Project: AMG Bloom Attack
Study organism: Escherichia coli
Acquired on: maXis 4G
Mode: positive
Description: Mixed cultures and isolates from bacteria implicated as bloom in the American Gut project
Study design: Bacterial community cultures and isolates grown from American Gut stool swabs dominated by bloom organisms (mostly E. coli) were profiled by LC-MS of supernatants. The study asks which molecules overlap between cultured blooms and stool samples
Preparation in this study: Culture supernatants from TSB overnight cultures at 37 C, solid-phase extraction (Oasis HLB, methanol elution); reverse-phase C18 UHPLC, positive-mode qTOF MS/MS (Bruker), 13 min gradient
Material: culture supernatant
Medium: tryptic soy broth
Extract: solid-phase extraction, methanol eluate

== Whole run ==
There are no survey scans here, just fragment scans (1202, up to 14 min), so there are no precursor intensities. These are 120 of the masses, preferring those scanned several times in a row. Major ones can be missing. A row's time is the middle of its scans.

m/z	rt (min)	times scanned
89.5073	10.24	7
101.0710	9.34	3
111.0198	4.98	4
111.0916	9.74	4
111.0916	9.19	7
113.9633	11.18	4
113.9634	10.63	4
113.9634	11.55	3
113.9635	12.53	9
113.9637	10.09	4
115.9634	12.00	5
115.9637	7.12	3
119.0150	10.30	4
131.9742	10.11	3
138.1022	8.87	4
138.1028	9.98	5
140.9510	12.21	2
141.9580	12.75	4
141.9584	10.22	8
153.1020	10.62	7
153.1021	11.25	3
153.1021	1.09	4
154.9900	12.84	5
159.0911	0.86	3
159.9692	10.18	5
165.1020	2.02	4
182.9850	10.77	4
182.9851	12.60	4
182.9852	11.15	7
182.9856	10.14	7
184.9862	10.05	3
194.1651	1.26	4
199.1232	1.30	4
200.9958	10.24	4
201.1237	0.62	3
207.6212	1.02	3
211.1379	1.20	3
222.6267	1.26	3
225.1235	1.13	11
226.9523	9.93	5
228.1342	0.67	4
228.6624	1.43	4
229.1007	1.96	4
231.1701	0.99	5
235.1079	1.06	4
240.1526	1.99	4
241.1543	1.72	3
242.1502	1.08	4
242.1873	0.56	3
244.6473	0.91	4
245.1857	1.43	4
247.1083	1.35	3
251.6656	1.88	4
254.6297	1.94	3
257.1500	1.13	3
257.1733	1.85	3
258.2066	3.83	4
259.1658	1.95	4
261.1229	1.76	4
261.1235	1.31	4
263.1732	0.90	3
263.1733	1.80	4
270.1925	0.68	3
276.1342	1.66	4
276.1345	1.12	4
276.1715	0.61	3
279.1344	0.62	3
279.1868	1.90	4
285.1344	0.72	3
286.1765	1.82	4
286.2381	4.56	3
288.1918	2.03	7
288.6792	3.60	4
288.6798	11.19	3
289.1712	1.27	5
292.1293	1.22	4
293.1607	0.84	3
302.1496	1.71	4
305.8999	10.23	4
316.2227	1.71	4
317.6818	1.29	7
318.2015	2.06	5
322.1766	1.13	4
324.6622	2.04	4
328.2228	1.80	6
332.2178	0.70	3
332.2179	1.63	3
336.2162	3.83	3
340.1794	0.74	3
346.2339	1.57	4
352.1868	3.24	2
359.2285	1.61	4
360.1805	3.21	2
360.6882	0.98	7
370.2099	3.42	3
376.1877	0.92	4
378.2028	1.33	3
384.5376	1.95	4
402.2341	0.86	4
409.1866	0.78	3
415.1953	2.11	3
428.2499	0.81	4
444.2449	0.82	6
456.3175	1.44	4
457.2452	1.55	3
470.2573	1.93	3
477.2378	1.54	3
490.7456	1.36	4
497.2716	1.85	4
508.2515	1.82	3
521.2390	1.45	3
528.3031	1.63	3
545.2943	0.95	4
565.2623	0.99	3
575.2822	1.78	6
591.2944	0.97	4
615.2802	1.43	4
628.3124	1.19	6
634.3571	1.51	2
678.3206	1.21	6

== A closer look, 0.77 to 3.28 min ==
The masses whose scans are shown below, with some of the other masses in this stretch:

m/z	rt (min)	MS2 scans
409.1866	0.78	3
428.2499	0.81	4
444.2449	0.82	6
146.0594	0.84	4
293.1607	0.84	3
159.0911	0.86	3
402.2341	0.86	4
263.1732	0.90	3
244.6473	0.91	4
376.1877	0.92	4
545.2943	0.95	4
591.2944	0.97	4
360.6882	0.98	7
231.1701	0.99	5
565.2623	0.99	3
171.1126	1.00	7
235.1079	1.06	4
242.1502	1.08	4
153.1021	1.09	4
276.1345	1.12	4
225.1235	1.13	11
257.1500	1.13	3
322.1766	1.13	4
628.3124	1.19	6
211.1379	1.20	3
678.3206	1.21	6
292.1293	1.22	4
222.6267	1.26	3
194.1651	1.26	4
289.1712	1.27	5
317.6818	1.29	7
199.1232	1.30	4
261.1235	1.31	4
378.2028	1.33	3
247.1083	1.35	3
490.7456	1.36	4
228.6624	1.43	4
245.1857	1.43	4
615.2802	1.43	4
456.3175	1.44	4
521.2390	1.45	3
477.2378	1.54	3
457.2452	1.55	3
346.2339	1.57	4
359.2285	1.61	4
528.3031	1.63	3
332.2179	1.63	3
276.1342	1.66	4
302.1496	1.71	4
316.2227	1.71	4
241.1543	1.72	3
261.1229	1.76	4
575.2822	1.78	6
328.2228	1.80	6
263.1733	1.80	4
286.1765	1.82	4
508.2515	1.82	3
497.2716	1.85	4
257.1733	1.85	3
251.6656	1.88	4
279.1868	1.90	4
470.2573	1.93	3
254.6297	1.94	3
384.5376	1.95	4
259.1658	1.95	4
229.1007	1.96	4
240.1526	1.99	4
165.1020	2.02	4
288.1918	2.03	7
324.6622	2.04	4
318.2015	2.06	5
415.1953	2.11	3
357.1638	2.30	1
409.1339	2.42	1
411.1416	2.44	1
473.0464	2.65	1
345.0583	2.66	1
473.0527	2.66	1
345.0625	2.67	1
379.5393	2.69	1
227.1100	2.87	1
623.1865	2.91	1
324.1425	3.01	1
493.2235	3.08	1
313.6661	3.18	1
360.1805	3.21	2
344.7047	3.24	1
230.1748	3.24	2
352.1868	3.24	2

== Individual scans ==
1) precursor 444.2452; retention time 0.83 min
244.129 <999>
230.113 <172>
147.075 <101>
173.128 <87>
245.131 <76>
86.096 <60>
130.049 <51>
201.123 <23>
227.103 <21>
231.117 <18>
Likely formula C19H33N5O7 ([M+H]+, ion C19H34N5O7+).
Ranked candidates for C19H33N5O7 [M+H]+:
- CCC(C)C(NC(=O)C(N)CO)C(=O)N1CCCC1C(=O)NC(CCC(N)=O)C(=O)O (in silico), p=13%
- CC(C)CC(NC(=O)C(N)CO)C(=O)N1CCCC1C(=O)NC(CCC(N)=O)C(=O)O (in silico), p=6%
- other, p=81%
Peak formulas, by exact mass:
- 86.096 C5H12N+
- 130.049 C5H8NO3+
- 147.075 C5H11N2O3+
- 173.128 C8H17N2O2+
- 230.113 C9H16N3O4+
- 244.129 C10H18N3O4+

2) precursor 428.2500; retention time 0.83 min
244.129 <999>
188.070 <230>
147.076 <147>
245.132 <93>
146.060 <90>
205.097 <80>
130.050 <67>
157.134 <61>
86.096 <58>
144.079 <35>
Likely formula C19H33N5O6 ([M+H]+, ion C19H34N5O6+). Class: Polypeptides.
Ranked candidates for C19H33N5O6 [M+H]+:
- CC(C)CC(NC(=O)C(C)N)C(=O)N1CCCC1C(=O)NC(CCC(N)=O)C(=O)O (in silico), p=13%
- CCC(C)C(NC(=O)C(C)N)C(=O)N1CCCC1C(=O)NC(CCC(N)=O)C(=O)O (in silico), p=8%
- other, p=79%
Peak formulas, by exact mass:
- 86.096 C5H12N+
- 130.050 C5H8NO3+
- 146.060 C9H8NO+
- 147.076 C5H11N2O3+
- 157.134 C8H17N2O+
- 188.070 C11H10NO2+
- 205.097 C11H13N2O2+
- 244.129 C10H18N3O4+

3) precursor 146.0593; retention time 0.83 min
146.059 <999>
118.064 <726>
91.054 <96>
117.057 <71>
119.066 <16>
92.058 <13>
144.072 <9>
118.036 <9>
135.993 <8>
Composition C9H8NO+; not identified further. Possibly formed in the source.
Peak formulas, by exact mass:
- 91.054 C7H7+ (loss of C2HNO)
- 118.064 C8H8N+ (loss of CO)
- 146.059 C9H8NO+ precursor

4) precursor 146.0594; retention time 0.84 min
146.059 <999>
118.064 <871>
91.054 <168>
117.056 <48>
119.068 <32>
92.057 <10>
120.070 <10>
Composition C9H8NO+; not identified further. Possibly formed in the source.
Peak formulas, by exact mass:
- 91.054 C7H7+ (loss of C2HNO)
- 118.064 C8H8N+ (loss of CO)
- 146.059 C9H8NO+ precursor

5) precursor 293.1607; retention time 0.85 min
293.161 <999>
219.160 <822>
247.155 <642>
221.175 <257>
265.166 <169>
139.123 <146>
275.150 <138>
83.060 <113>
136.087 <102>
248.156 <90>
Composition C14H21N4O3+; not identified further. Class: Carboxylic acids and derivatives.
Ranked candidates for C14H20N4O3 [M+H]+:
- CC(C)CC1NC=CN(C(Cc2cnc[nH]2)C(=O)O)C1=O (in silico), p=10%
- other, p=90%
Peak formulas, by exact mass:
- 83.060 C4H7N2+
- 136.087 C7H10N3+
- 139.123 C8H15N2+
- 219.160 C12H19N4+ (loss of C2H2O3)
- 221.175 C12H21N4+ (loss of C2O3)
- 247.155 C13H19N4O+ (loss of CH2O2)
- 265.166 C13H21N4O2+ (loss of CO)
- 275.150 C14H19N4O2+ (loss of H2O)
- 293.161 C14H21N4O3+ precursor

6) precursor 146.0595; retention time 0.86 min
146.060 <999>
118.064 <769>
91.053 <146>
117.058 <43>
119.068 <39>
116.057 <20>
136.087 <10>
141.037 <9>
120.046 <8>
Composition C9H8NO+; not identified further.
Peak formulas, by exact mass:
- 91.053 C7H7+ (loss of C2HNO)
- 118.064 C8H8N+ (loss of CO)
- 146.060 C9H8NO+ precursor

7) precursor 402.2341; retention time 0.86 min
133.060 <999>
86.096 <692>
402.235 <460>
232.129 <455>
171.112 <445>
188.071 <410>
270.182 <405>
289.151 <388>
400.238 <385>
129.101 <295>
Likely formula C17H31N5O6 ([M+H]+, ion C17H32N5O6+). Class: Polypeptides.
Ranked candidates for C17H31N5O6 [M+H]+:
- CCC(C)C(N)C(=O)NCC(=O)NC(C(=O)NC(CC(N)=O)C(=O)O)C(C)C (in silico), p=7%
- CC(C)CC(N)C(=O)NCC(=O)NC(C(=O)NC(CC(N)=O)C(=O)O)C(C)C (in silico), p=5%
- other, p=88%
Peak formulas, by exact mass:
- 86.096 C5H12N+
- 133.060 C4H9N2O3+
- 171.112 C8H15N2O2+
- 188.071 C11H10NO2+
- 232.129 C9H18N3O4+
- 270.182 C13H24N3O3+
- 402.235 C17H32N5O6+ precursor

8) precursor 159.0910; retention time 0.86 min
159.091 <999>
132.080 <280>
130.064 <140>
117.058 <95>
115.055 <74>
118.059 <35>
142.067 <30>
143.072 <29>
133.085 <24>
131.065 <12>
Likely formula C10H10N2 ([M+H]+, ion C10H11N2+).
Ranked candidates for C10H10N2 [M+H]+:
- 1,2,3,4-tetrahydropyrrolo[2,3-b]indole, c1ccc2c3c([nH]c2c1)NCC3, p=29%
- 4-(1H-pyridin-4-ylidene)-1H-pyridine, C1=CC(=C2C=CNC=C2)C=CN1, p=7%
- 3-(aziridin-2-yl)-1H-indole, c1ccc2c(C3CN3)c[nH]c2c1, p=5%
- 1,2,3,4-tetrahydropyrrolo[3,4-b]indole, c1ccc2c3c([nH]c2c1)CNC3, p=5%
- 2-(1H-indol-3-yl)ethanimine, N=CCc1c[nH]c2ccccc12, p=4%
- other, p=50%
Peak formulas, by exact mass:
- 115.055 C9H7+ (loss of CH4N2)
- 130.064 C9H8N+ (loss of CH3N)
- 132.080 C9H10N+ (loss of HCN)
- 159.091 C10H11N2+ precursor

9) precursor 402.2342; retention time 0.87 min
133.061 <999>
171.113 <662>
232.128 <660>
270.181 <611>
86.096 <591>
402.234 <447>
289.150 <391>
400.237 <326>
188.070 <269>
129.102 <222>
Likely formula C17H31N5O6 ([M+H]+, ion C17H32N5O6+). Class: Polypeptides.
Ranked candidates for C17H31N5O6 [M+H]+:
- CCC(C)C(N)C(=O)NCC(=O)NC(C(=O)NC(CC(N)=O)C(=O)O)C(C)C (in silico), p=7%
- CC(C)CC(N)C(=O)NCC(=O)NC(C(=O)NC(CC(N)=O)C(=O)O)C(C)C (in silico), p=5%
- other, p=88%
Peak formulas, by exact mass:
- 86.096 C5H12N+
- 129.102 C6H13N2O+
- 133.061 C4H9N2O3+
- 171.113 C8H15N2O2+
- 188.070 C11H10NO2+
- 232.128 C9H18N3O4+
- 270.181 C13H24N3O3+
- 289.150 C11H21N4O5+
- 402.234 C17H32N5O6+ precursor

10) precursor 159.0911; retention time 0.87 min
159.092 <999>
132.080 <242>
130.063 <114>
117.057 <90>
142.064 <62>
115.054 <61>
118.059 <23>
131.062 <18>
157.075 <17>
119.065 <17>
Likely formula C10H10N2 ([M+H]+, ion C10H11N2+).
Ranked candidates for C10H10N2 [M+H]+:
- 1,2,3,4-tetrahydropyrrolo[2,3-b]indole, c1ccc2c3c([nH]c2c1)NCC3, p=29%
- 4-(1H-pyridin-4-ylidene)-1H-pyridine, C1=CC(=C2C=CNC=C2)C=CN1, p=7%
- 3-(aziridin-2-yl)-1H-indole, c1ccc2c(C3CN3)c[nH]c2c1, p=5%
- 1,2,3,4-tetrahydropyrrolo[3,4-b]indole, c1ccc2c3c([nH]c2c1)CNC3, p=5%
- 2-(1H-indol-3-yl)ethanimine, N=CCc1c[nH]c2ccccc12, p=4%
- other, p=50%
Peak formulas, by exact mass:
- 115.054 C9H7+ (loss of CH4N2)
- 130.063 C9H8N+ (loss of CH3N)
- 132.080 C9H10N+ (loss of HCN)
- 142.064 C10H8N+ (loss of NH3)
- 159.092 C10H11N2+ precursor

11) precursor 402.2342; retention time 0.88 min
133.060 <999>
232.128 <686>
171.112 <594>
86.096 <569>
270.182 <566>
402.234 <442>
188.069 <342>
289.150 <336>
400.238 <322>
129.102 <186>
Likely formula C17H31N5O6 ([M+H]+, ion C17H32N5O6+). Class: Polypeptides.
Ranked candidates for C17H31N5O6 [M+H]+:
- CCC(C)C(N)C(=O)NCC(=O)NC(C(=O)NC(CC(N)=O)C(=O)O)C(C)C (in silico), p=7%
- CC(C)CC(N)C(=O)NCC(=O)NC(C(=O)NC(CC(N)=O)C(=O)O)C(C)C (in silico), p=5%
- other, p=88%
Peak formulas, by exact mass:
- 86.096 C5H12N+
- 129.102 C6H13N2O+
- 133.060 C4H9N2O3+
- 171.112 C8H15N2O2+
- 188.069 C11H10NO2+
- 232.128 C9H18N3O4+
- 270.182 C13H24N3O3+
- 289.150 C11H21N4O5+
- 402.234 C17H32N5O6+ precursor

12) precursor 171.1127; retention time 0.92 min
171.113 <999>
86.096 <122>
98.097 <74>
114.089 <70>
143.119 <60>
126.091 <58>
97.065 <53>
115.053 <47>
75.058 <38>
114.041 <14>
Likely formula C8H14N2O2 ([M+H]+, ion C8H15N2O2+). Class: Carboxylic acids and derivatives.
Ranked candidates for C8H14N2O2 [M+H]+:
- CCC(C)C1NC(=O)CNC1=O, p=7%
- 3,3-diethylpiperazine-2,5-dione, CCC1(CC)NC(=O)CNC1=O, p=7%
- 5,5-diethyl-1,3-diazinane-4,6-dione, CCC1(CC)C(=O)NCNC1=O, p=4%
- other, p=82%
Peak formulas, by exact mass:
- 86.096 C5H12N+ (loss of C3H3NO2)
- 97.065 C6H9O+ (loss of C2H6N2O)
- 98.097 C6H12N+ (loss of C2H3NO2)
- 114.089 C6H12NO+ (loss of C2H3NO)
- 126.091 C7H12NO+ (loss of CH3NO)
- 143.119 C7H15N2O+ (loss of CO)
- 171.113 C8H15N2O2+ precursor

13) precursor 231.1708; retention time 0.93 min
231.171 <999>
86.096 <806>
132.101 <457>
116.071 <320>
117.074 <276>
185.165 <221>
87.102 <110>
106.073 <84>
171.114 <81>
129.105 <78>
Likely formula C11H22N2O3 ([M+H]+, ion C11H23N2O3+). Class: Carboxylic acids and derivatives.
Ranked candidates for C11H22N2O3 [M+H]+:
- Valylleucine, CC(C)CC(NC(=O)C(N)C(C)C)C(=O)O, p=7%
- ValylIsoleucine, CCC(C)C(NC(=O)C(N)C(C)C)C(=O)O, p=7%
- Leucylvaline, CC(C)CC(N)C(=O)NC(C(=O)O)C(C)C, p=5%
- CCCCNCC(=O)NC(C(=O)O)C(C)C, p=3%
- 2-(5-aminopentanoylamino)-4-methylpentanoic acid, CC(C)CC(NC(=O)CCCCN)C(=O)O, p=3%
- other, p=75%
Peak formulas, by exact mass:
- 86.096 C5H12N+
- 116.071 C5H10NO2+
- 132.101 C6H14NO2+ (loss of C5H9NO)
- 185.165 C10H21N2O+ (loss of CH2O2)
- 231.171 C11H23N2O3+ precursor

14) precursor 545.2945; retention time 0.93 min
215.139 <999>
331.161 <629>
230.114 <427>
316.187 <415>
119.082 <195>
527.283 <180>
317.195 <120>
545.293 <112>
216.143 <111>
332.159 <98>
Likely formula C23H40N6O9 ([M+H]+, ion C23H41N6O9+). Class: Carboxylic acids and derivatives.
Ranked candidates for C23H40N6O9 [M+H]+:
- CC(C)C(NC(=O)C1CCCN1C(=O)C(NC(=O)C(CCC(N)=O)NC(=O)C(N)C(C)O)C(C)O)C(=O)O (in silico), p=22%
- other, p=78%
Peak formulas, by exact mass:
- 119.082 C4H11N2O2+
- 215.139 C10H19N2O3+
- 331.161 C13H23N4O6+
- 527.283 C23H39N6O8+ (loss of H2O)
- 545.293 C23H41N6O9+ precursor

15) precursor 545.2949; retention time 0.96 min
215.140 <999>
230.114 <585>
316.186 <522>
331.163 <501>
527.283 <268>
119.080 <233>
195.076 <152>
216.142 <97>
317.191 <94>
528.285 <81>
Likely formula C23H40N6O9 ([M+H]+, ion C23H41N6O9+). Class: Carboxylic acids and derivatives.
Ranked candidates for C23H40N6O9 [M+H]+:
- CC(C)C(NC(=O)C1CCCN1C(=O)C(NC(=O)C(CCC(N)=O)NC(=O)C(N)C(C)O)C(C)O)C(=O)O (in silico), p=22%
- other, p=78%
Peak formulas, by exact mass:
- 195.076 C9H11N2O3+
- 331.163 C13H23N4O6+
- 527.283 C23H39N6O8+ (loss of H2O)

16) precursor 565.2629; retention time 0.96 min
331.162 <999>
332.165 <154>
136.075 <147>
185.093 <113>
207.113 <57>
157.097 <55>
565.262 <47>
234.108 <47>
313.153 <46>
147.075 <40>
Likely formula C25H36N6O9 ([M+H]+, ion C25H37N6O9+). Class: Polypeptides.
Ranked candidates for C25H36N6O9 [M+H]+:
- CC(N)C(=O)NC(Cc1ccc(O)cc1)C(=O)N1CCCC1C(=O)NC(CO)C(=O)NCC(=O)NC(C)C(=O)O (in silico), p=10%
- CC(NC(=O)CNC(=O)C(CO)NC(=O)C1CCCN1C(=O)C(C)NC(=O)C(N)Cc1ccc(O)cc1)C(=O)O (in silico), p=3%
- other, p=87%
Peak formulas, by exact mass:
- 136.075 C8H10NO+
- 157.097 C7H13N2O2+
- 185.093 C8H13N2O3+
- 207.113 C11H15N2O2+
- 234.108 C8H16N3O5+
- 313.153 C18H21N2O3+
- 565.262 C25H37N6O9+ precursor

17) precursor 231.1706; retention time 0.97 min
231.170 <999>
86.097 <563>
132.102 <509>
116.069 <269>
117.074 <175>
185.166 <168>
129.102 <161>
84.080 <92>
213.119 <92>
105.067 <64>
Likely formula C11H22N2O3 ([M+H]+, ion C11H23N2O3+). Class: Carboxylic acids and derivatives.
Ranked candidates for C11H22N2O3 [M+H]+:
- Valylleucine, CC(C)CC(NC(=O)C(N)C(C)C)C(=O)O, p=7%
- ValylIsoleucine, CCC(C)C(NC(=O)C(N)C(C)C)C(=O)O, p=7%
- Leucylvaline, CC(C)CC(N)C(=O)NC(C(=O)O)C(C)C, p=5%
- CCCCNCC(=O)NC(C(=O)O)C(C)C, p=3%
- 2-(5-aminopentanoylamino)-4-methylpentanoic acid, CC(C)CC(NC(=O)CCCCN)C(=O)O, p=3%
- other, p=75%
Peak formulas, by exact mass:
- 84.080 C5H10N+
- 86.097 C5H12N+
- 105.067 C3H9N2O2+
- 116.069 C5H10NO2+
- 129.102 C6H13N2O+
- 132.102 C6H14NO2+ (loss of C5H9NO)
- 185.166 C10H21N2O+ (loss of CH2O2)
- 231.170 C11H23N2O3+ precursor

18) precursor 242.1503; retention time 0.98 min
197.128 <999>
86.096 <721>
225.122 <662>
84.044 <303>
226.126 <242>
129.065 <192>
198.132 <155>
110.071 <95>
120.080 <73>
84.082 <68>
Likely formula C11H19N3O3 ([M+H]+, ion C11H20N3O3+). Class: Carboxylic acids and derivatives.
Ranked candidates for C11H19N3O3 [M+H]+:
- CC(C)CC1NC(=O)C(CCC(N)=O)NC1=O, p=51%
- 3-(5-butan-2-yl-3,6-dioxopiperazin-2-yl)propanamide, CCC(C)C1NC(=O)C(CCC(N)=O)NC1=O (in silico), p=4%
- other, p=45%
Peak formulas, by exact mass:
- 84.044 C4H6NO+
- 86.096 C5H12N+
- 110.071 C5H8N3+
- 120.080 C8H10N+
- 129.065 C5H9N2O2+
- 197.128 C10H17N2O2+ (loss of CH3NO)
- 225.122 C11H17N2O3+ (loss of NH3)

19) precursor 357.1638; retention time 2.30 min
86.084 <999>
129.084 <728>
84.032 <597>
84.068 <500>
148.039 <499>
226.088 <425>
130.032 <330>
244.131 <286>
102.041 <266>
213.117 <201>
Not annotated.

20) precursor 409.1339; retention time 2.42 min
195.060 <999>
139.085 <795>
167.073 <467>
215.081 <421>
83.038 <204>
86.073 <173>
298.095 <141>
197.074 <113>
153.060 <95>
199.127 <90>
Formula candidates: C20H20F3N2O4+, score 0.22; C21H21N4O3S+, score 0.10.

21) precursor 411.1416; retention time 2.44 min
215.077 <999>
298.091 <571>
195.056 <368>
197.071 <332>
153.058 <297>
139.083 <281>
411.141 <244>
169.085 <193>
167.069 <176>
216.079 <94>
Unassigned.

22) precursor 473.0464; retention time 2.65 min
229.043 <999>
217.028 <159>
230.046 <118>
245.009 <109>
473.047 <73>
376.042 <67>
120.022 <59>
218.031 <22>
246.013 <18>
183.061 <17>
Formula candidates: C20H13N2O12+, score 0.11.

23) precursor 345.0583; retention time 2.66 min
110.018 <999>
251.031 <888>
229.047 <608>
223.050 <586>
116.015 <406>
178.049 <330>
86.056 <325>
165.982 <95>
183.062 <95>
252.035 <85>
Formula candidates: C13H17N2O5S2+, score 0.15.

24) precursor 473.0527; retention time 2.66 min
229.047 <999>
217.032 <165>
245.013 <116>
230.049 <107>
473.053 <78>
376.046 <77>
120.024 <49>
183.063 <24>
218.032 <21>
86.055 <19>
Formula candidates: C20H20NaO8P2+, score 0.10.

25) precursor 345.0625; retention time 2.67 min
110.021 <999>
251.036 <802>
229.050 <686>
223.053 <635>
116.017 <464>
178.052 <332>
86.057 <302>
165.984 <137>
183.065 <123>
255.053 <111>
No annotation.

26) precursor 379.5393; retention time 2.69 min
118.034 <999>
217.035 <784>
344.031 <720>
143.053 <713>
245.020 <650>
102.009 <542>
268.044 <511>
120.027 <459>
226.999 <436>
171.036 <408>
No confident match or formula.

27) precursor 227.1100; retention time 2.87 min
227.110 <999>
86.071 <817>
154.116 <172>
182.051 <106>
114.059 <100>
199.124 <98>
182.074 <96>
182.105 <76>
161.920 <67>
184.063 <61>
Losses from the precursor: C2H7N to 182.051.

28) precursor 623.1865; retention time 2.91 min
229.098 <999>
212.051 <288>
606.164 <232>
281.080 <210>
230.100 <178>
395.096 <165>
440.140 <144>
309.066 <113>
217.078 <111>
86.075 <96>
Formula candidates: C32H35N2O7S2+, score 0.10.

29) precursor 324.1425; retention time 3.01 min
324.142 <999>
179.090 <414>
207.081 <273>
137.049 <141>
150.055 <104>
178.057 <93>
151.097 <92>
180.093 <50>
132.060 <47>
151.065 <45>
No confident match or formula.

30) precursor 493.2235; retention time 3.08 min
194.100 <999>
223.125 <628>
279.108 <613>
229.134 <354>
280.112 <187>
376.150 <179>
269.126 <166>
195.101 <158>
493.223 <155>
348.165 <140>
Not annotated.

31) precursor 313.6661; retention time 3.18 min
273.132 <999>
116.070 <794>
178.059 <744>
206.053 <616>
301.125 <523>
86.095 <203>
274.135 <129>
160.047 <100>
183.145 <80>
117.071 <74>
Small ions: 86.095 C5H12N+. Commonly read as 86.095 (leucine or isoleucine immonium), though other structures fit.

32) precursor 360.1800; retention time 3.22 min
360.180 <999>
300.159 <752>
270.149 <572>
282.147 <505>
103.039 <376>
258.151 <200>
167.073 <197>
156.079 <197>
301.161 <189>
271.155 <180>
Likely formula C20H25NO5 ([M+H]+, ion C20H26NO5+).
Peak formulas, by exact mass:
- 103.039 C4H7O3+
- 156.079 C11H10N+
- 270.149 C17H20NO2+ (loss of C3H6O3)
- 282.147 C18H20NO2+ (loss of C2H6O3)
- 300.159 C18H22NO3+ (loss of C2H4O2)
- 360.180 C20H26NO5+ precursor

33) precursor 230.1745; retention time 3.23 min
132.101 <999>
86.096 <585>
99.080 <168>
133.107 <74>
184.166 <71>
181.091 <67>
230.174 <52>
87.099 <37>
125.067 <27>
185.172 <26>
Likely formula C12H23NO3 ([M+H]+, ion C12H24NO3+). Class: Carboxylic acids and derivatives. This scan alone may not settle the call.
Peak formulas, by exact mass:
- 86.096 C5H12N+
- 99.080 C6H11O+
- 132.101 C6H14NO2+ (loss of C6H10O)
- 230.174 C12H24NO3+ precursor

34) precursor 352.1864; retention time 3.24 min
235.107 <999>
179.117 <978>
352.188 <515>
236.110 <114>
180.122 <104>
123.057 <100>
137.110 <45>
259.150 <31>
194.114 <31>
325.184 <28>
Formula candidates: C17H26N3O5+, score 0.19.

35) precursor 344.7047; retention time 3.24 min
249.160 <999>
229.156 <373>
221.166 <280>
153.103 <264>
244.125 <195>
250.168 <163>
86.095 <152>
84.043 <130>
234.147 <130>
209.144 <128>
Small ions: 86.095 C5H12N+. Commonly read as 86.095 (leucine or isoleucine immonium), though other structures fit.

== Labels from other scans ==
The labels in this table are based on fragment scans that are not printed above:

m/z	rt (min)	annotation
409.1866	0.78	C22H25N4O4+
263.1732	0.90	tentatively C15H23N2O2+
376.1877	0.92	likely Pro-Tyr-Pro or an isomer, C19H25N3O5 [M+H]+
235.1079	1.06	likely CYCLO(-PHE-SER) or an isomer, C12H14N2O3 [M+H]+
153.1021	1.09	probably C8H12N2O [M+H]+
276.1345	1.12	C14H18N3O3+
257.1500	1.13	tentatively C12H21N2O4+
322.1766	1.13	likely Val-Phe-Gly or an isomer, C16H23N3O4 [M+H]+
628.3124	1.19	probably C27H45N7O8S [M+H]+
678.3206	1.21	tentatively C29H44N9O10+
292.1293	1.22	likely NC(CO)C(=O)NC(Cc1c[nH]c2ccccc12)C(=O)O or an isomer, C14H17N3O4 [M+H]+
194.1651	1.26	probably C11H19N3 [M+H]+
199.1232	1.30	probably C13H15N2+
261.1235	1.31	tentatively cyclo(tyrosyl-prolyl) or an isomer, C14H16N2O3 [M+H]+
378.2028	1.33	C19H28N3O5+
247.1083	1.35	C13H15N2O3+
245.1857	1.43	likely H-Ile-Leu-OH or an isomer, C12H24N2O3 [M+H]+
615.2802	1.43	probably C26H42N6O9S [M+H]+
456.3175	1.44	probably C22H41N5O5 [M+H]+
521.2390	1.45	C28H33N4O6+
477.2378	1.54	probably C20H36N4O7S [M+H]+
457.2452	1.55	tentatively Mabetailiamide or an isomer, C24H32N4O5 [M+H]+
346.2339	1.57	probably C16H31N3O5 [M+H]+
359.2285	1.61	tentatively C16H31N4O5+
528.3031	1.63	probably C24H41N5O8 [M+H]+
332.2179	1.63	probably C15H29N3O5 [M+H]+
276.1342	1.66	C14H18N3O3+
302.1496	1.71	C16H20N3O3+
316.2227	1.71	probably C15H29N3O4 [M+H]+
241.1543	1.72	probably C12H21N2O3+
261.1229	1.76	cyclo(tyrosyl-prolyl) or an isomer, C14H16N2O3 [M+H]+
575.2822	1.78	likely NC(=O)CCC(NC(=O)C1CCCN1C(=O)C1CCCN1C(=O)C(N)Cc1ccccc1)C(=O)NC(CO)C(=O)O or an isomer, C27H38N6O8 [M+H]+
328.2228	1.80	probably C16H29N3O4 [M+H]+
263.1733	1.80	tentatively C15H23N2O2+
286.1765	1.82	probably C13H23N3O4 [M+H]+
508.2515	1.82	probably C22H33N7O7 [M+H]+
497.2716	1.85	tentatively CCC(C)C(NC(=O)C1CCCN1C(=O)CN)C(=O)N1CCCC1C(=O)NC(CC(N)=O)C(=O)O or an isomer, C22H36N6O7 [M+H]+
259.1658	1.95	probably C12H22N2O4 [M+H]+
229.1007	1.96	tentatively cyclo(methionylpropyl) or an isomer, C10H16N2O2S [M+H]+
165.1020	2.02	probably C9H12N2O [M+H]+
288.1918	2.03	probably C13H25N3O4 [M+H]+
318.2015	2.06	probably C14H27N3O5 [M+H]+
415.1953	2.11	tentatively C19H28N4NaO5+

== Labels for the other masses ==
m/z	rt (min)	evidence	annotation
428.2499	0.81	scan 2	probably C19H33N5O6 [M+H]+
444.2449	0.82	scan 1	probably C19H33N5O7 [M+H]+
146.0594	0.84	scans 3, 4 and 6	C9H8NO+
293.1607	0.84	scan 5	C14H21N4O3+
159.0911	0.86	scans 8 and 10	probably C10H10N2 [M+H]+
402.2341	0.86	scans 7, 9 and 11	probably C17H31N5O6 [M+H]+
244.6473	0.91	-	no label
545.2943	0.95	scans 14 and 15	probably C23H40N6O9 [M+H]+
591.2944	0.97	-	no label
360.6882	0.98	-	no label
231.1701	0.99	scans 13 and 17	probably C11H22N2O3 [M+H]+
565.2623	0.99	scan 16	probably C25H36N6O9 [M+H]+
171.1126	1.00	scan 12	probably C8H14N2O2 [M+H]+
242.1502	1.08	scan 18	probably C11H19N3O3 [M+H]+
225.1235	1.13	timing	probably [M+H-NH3]+ of the molecule that gives 242.1502 (C11H19N3O3)
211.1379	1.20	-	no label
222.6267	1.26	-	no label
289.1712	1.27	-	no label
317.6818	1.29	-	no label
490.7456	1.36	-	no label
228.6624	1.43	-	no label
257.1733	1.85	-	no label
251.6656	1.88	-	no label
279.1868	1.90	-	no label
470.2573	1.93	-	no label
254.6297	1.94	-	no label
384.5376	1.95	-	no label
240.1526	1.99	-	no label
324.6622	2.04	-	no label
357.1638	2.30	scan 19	no label
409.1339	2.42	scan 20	no label
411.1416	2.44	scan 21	no label
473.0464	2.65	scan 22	no label
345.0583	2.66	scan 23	no label
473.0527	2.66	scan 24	no label
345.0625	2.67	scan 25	no label
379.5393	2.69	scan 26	no label
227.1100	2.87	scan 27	no label
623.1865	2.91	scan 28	no label
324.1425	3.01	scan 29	no label
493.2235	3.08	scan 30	no label
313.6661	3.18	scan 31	no label
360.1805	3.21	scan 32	probably C20H25NO5 [M+H]+
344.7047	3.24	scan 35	no label
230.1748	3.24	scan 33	probably C12H23NO3 [M+H]+
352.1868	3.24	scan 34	no label

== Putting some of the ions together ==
- At 1.08 min, 2 masses probably come from one molecule, C11H19N3O3: 242.1502 [M+H]+ and 225.1235 [M+H-NH3]+.